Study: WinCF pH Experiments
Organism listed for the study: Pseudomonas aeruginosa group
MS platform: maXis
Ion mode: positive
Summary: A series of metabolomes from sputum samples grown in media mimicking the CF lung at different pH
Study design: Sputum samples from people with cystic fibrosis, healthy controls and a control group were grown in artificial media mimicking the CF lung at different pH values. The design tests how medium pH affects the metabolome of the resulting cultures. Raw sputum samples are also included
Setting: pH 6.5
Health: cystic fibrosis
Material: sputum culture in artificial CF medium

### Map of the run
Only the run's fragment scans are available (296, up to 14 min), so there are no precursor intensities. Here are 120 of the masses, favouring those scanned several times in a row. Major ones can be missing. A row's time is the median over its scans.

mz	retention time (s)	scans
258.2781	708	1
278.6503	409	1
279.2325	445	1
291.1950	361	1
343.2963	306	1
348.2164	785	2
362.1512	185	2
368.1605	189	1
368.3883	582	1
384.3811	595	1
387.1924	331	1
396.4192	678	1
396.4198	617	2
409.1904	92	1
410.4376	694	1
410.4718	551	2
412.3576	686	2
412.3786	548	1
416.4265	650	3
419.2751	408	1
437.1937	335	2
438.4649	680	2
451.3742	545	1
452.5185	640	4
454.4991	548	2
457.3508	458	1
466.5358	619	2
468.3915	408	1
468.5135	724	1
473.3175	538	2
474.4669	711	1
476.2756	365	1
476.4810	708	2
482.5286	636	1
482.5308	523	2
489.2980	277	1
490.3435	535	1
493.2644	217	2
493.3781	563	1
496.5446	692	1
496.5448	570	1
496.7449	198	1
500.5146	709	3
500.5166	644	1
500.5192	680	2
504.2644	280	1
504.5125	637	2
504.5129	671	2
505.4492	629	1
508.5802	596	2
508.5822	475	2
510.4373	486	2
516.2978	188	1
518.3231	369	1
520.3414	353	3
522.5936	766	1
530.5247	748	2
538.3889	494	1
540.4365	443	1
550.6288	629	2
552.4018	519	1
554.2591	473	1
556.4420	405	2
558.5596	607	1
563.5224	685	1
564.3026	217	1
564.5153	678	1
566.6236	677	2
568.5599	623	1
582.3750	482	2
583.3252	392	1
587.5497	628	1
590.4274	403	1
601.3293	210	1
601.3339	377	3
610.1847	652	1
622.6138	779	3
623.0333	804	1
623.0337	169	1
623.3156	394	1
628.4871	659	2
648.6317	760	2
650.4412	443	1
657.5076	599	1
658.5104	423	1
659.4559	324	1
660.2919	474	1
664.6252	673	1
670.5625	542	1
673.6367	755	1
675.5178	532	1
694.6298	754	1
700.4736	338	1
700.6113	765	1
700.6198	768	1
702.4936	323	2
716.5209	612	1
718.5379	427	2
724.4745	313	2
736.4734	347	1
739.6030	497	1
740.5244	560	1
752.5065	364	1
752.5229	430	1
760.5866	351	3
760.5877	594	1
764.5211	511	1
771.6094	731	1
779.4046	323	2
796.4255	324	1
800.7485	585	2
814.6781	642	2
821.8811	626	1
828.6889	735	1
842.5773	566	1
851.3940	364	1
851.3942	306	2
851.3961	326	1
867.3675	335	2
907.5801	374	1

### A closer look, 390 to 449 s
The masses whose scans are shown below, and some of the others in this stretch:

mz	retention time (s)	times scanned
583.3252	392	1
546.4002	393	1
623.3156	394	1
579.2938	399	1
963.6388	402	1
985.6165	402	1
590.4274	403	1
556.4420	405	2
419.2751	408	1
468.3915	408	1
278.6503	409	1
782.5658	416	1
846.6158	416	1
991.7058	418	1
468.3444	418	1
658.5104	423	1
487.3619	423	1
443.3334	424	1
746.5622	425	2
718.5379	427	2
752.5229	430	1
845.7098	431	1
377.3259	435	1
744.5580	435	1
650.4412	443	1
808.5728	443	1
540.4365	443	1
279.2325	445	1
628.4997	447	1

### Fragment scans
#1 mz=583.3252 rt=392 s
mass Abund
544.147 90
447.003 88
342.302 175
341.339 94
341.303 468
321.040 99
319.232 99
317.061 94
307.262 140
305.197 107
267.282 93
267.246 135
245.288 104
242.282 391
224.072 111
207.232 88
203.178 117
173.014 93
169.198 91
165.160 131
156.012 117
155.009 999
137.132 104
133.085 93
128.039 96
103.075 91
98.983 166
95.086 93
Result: A weak lead: LPI 18:0, C27H53O12P, [M+H-H2O]+.
Peak assignments:
- 95.086 C7H11+
- 103.075 C5H11O2+
- 133.085 C6H13O3+
- 137.132 C10H17+
- 155.009 C3H8O5P+
- 305.197 C15H29O6+
- 307.262 C20H35O2+
- 317.061 C9H18O10P+
- 341.303 C21H41O3+
- 341.339 C22H45O2+

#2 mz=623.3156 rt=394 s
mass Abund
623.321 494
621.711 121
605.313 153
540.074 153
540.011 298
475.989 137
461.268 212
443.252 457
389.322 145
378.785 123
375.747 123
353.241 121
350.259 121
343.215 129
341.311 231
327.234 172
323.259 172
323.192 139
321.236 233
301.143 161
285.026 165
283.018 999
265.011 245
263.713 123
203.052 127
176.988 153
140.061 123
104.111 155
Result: Ion formula probably C27H53NaO12P+. A better scan would help confirm this.

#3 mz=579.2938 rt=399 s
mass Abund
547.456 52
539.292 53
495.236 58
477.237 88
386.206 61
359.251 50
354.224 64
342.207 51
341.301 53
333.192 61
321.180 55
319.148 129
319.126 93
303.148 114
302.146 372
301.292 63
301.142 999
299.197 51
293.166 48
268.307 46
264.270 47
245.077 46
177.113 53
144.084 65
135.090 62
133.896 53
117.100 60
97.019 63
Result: Ion formula probably C32H44NaO8+. A better scan would help confirm this.
Peak assignments:
- 245.077 C12H14NaO4+
- 299.197 C18H28NaO2+
- 333.192 C16H29O7+

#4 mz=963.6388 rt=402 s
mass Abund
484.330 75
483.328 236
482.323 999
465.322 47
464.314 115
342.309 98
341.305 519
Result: Composition C46H97N2O14P2+; not identified further. Class: Glycerophospholipids.
Peak assignments:
- 341.305 C21H41O3+

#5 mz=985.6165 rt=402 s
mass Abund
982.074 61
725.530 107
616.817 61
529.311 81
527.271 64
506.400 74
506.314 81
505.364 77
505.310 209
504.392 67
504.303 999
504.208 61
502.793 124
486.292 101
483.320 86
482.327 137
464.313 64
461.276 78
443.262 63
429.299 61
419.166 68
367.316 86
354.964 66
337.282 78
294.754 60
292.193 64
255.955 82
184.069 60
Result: A weak lead: LPE 18:0, C23H48NO7P, [2M+Na]+. This ion alone may not settle the call.
Peak assignments:
- 337.282 C18H38N2NaO2+
- 367.316 C21H44NaO3+

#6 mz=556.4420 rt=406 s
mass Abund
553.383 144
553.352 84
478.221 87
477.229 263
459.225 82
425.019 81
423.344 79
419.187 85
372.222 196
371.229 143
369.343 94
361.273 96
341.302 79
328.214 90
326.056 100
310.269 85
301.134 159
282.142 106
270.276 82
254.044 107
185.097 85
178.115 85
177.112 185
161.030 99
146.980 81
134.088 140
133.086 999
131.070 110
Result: C28H62NO9+; most likely C28H58O9 as [M+NH4]+. No structure assigned.
Structure candidates for C28H58O9 [M+NH4]+, most likely first:
- Octaethylene glycol monododecyl ether, CCCCCCCCCCCCOCCOCCOCCOCCOCCOCCOCCOCCO 0.50
- CCCCCCOCCOCCOCCOCCOCCOCCOCCOCCOCCCCCC 0.04
- other 0.46
Peak assignments:
- 131.070 C6H11O3+
- 133.086 C6H13O3+
- 177.112 C8H17O4+
- 185.097 C13H13O+
- 371.229 C16H35O9+
- 372.222 C15H34NO9+
- 423.344 C26H47O4+

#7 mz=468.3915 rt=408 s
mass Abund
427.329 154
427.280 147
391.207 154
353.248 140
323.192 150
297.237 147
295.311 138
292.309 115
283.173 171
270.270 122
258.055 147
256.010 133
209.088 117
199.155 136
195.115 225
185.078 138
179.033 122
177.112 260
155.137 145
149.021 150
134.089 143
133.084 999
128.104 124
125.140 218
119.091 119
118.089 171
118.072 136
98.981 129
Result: Ion formula probably C24H54NO7+. A better scan would help confirm this. Much of the strong signal is not assigned to this ion.

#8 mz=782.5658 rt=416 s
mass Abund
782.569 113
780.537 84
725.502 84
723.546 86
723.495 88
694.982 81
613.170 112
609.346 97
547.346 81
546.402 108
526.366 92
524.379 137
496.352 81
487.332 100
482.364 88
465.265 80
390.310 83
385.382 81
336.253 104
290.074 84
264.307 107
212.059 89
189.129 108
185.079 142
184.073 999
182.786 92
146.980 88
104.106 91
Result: Ion formula probably C44H81NO8P+.
Peak assignments:
- 104.106 C5H14NO+
- 184.073 C5H15NO4P+
- 336.253 C20H34NO3+
- 385.382 C28H49+
- 390.310 C21H45NO3P+
- 526.366 C29H53NO5P+
- 723.495 C41H72O8P+ (loss of C3H9N)
- 782.569 C44H81NO8P+ precursor

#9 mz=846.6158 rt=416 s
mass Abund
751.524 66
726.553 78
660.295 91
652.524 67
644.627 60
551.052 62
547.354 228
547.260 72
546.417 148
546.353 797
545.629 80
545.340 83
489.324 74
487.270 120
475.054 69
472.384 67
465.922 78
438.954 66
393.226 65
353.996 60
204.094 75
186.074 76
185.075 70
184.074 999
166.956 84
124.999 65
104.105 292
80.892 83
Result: Ion formula probably C46H89NO10P+. A better scan would help confirm this.
Peak assignments:
- 124.999 C2H6O4P+
- 184.074 C5H15NO4P+
- 393.226 C22H33O6+
- 487.270 C24H42NO7P+•
- 546.353 C28H53NO7P+
- 652.524 C35H75NO7P+
- 751.524 C43H76O8P+

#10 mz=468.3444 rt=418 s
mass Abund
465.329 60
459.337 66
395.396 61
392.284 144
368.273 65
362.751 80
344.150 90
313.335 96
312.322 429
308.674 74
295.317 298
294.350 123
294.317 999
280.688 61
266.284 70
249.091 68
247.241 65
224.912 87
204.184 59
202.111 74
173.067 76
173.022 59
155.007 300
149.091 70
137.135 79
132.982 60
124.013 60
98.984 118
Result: A weak lead: LPE O-18:0, C23H50NO6P, [M+H]+.

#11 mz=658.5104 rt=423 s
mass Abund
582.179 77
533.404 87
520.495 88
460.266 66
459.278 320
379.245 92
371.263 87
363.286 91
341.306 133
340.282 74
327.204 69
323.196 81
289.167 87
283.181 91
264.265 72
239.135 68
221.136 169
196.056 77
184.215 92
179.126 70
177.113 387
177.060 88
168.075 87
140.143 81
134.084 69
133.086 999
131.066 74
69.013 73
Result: C33H72NO11+; most likely C33H68O11 as [M+NH4]+. No structure assigned. A better scan would help confirm this.
Structure candidates for C33H68O11 [M+NH4]+, most likely first:
- C13-Alcohol-10-ethoxylate, CCCCCCCCCCCCCOCCOCCOCCOCCOCCOCCOCCOCCOCCOCCO 0.19
- other 0.81
Peak assignments:
- 133.086 C6H13O3+
- 177.113 C8H17O4+
- 340.282 C20H38NO3+
- 341.306 C21H41O3+
- 459.278 C20H43O11+

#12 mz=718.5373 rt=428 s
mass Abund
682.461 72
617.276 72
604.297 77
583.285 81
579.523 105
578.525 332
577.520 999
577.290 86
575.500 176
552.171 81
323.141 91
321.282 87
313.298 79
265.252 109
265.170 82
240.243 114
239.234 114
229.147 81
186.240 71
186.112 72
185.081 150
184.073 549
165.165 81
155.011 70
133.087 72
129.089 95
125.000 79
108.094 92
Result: Composition C39H77NO8P+; not identified further. Class: Glycerophospholipids.
Peak assignments:
- 125.000 C2H6O4P+
- 155.011 C3H8O5P+
- 184.073 C5H15NO4P+
- 185.081 C9H13O4+
- 186.112 C9H16NO3+
- 265.252 C18H33O+
- 575.500 C37H67O4+
- 577.520 C37H69O4+

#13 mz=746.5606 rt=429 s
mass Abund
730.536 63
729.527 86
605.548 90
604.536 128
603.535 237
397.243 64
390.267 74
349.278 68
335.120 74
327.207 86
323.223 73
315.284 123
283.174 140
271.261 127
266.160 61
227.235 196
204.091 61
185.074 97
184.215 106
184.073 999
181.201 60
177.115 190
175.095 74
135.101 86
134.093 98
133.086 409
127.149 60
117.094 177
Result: Low-mass fragments fit 135.101 C6H15O3+, 133.086 C6H13O3+. Often a marker: 133.086 (polyethylene glycol unit); isomers are possible.

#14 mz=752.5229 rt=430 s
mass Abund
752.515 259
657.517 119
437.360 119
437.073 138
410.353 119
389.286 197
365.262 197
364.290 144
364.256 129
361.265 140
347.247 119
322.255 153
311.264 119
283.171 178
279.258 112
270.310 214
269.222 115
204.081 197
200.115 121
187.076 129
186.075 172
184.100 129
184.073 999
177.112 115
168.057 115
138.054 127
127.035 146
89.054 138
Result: phosphatidylcholine; PC 34:5; C42H74NO8P; [M+H]+.
Peak assignments:
- 138.054 C7H8NO2+
- 184.073 C5H15NO4P+
- 187.076 C12H11O2+
- 204.081 C15H10N+
- 389.286 C28H37O+
- 437.360 C27H49O4+
- 752.515 C42H75NO8P+ precursor

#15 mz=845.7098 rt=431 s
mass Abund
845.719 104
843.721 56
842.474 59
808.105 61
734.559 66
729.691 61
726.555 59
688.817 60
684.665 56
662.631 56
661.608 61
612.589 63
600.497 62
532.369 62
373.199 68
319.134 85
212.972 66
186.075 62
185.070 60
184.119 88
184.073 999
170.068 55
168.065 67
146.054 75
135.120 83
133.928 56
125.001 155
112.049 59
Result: Likely the lipid PC O-40:2 (C48H94NO7P, [M+NH4]+).
Peak assignments:
- 125.001 C2H6O4P+
- 168.065 C8H10NO3+
- 184.073 C5H15NO4P+
- 612.589 C38H78NO4+
- 684.665 C46H86NO2+
- 845.719 C48H98N2O7P+ precursor

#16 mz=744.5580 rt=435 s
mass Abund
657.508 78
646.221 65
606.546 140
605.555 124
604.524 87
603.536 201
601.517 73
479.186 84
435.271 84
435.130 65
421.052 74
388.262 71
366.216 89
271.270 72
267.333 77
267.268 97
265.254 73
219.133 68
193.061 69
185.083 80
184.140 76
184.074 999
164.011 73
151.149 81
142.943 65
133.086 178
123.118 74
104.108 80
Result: Composition C41H79NO8P+; not identified further. A better scan would help confirm this.
Peak assignments:
- 164.011 C4H7NO4P+
- 184.074 C5H15NO4P+
- 265.254 C18H33O+
- 267.268 C18H35O+
- 601.517 C39H69O4+
- 603.536 C39H71O4+
- 606.546 C38H72NO4+

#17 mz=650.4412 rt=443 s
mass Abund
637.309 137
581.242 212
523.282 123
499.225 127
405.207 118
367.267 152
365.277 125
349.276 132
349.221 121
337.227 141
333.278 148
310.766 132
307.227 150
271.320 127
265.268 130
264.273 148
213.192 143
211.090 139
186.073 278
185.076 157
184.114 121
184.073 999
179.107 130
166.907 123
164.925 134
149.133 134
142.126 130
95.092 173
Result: A weak lead: PC 25:1;O, C33H64NO9P, [M+H]+.

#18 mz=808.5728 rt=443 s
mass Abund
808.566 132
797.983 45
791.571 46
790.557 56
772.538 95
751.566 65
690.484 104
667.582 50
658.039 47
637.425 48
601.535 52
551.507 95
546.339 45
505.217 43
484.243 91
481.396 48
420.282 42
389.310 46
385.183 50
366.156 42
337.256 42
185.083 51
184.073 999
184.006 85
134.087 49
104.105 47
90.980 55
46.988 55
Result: Ion formula probably C42H83NO11P+. Class: Glycerophospholipids.
Structure candidates for C42H82NO11P [M+H]+, most likely first:
- CCCCCCCCCCCCCCCC(=O)OCC(COP(=O)([O-])OCC[N+](C)(C)C)OC(=O)CCCCCCCC1OOC(CCCCCCCC)O1 0.46
- other 0.54
Peak assignments:
- 184.073 C5H15NO4P+
- 337.256 C17H37O6+
- 366.156 C18H24NO7+
- 546.339 C24H53NO10P+
- 667.582 C41H80O4P+
- 690.484 C40H69NO6P+
- 790.557 C42H81NO10P+ (loss of H2O)
- 808.566 C42H83NO11P+ precursor

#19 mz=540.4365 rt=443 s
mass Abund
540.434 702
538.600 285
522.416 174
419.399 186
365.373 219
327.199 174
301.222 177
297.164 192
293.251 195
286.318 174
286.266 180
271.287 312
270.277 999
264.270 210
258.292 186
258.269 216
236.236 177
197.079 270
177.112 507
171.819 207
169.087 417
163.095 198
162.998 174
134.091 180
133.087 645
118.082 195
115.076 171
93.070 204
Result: Low-mass fragments fit 115.076 C6H11O2+, 93.070 C7H9+.

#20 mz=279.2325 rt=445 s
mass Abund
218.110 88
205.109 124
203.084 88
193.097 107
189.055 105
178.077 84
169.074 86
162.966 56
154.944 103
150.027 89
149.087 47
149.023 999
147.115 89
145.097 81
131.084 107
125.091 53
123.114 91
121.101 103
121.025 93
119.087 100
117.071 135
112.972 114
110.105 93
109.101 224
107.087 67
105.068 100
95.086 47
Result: Ion formula probably C18H31O2+. Much of the strong signal is not assigned to this ion.

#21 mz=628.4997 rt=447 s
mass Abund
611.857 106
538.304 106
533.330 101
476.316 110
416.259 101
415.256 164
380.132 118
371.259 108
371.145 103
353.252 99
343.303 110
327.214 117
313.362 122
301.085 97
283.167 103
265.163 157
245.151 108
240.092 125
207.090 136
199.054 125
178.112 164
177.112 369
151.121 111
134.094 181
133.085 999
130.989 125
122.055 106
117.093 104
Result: C32H70NO10+; most likely C32H66O10 as [M+NH4]+. No structure assigned.

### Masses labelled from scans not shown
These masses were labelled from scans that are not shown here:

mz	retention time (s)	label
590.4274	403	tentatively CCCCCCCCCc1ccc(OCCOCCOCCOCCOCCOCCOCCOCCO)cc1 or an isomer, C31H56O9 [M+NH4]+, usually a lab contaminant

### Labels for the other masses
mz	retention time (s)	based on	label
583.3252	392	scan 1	tentatively LPI 18:0, C27H53O12P [M+H-H2O]+
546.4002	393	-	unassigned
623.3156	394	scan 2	tentatively C27H53NaO12P+
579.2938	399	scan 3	tentatively C32H44NaO8+
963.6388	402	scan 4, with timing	probably [2M+H]+ of the molecule that gives 985.6165 (tentatively LPE 18:0)
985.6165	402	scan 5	tentatively LPE 18:0, C23H48NO7P [2M+Na]+
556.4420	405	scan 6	probably C28H58O9 [M+NH4]+
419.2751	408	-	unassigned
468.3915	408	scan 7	tentatively C24H54NO7+ (the spectrum may be mixed)
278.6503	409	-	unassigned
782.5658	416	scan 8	tentatively C44H81NO8P+
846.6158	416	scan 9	tentatively C46H89NO10P+
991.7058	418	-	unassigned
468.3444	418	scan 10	tentatively LPE O-18:0, C23H50NO6P [M+H]+
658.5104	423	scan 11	probably C33H68O11 [M+NH4]+
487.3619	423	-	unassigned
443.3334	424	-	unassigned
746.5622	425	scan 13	unassigned
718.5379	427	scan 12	C39H77NO8P+
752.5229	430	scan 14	PC 34:5, C42H74NO8P [M+H]+
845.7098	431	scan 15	likely PC O-40:2, C48H94NO7P [M+NH4]+
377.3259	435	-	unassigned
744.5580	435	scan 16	probably C41H79NO8P+
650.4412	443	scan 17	tentatively PC 25:1;O, C33H64NO9P [M+H]+
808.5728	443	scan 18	tentatively C42H83NO11P+
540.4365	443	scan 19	unassigned
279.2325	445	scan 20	tentatively C18H31O2+ (the spectrum may be mixed)
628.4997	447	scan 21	probably C32H66O10 [M+NH4]+

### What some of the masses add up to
- At 402 s, 2 masses probably come from one molecule, tentatively LPE 18:0 (C23H48NO7P): 985.6165 [2M+Na]+ and 963.6388 [2M+H]+.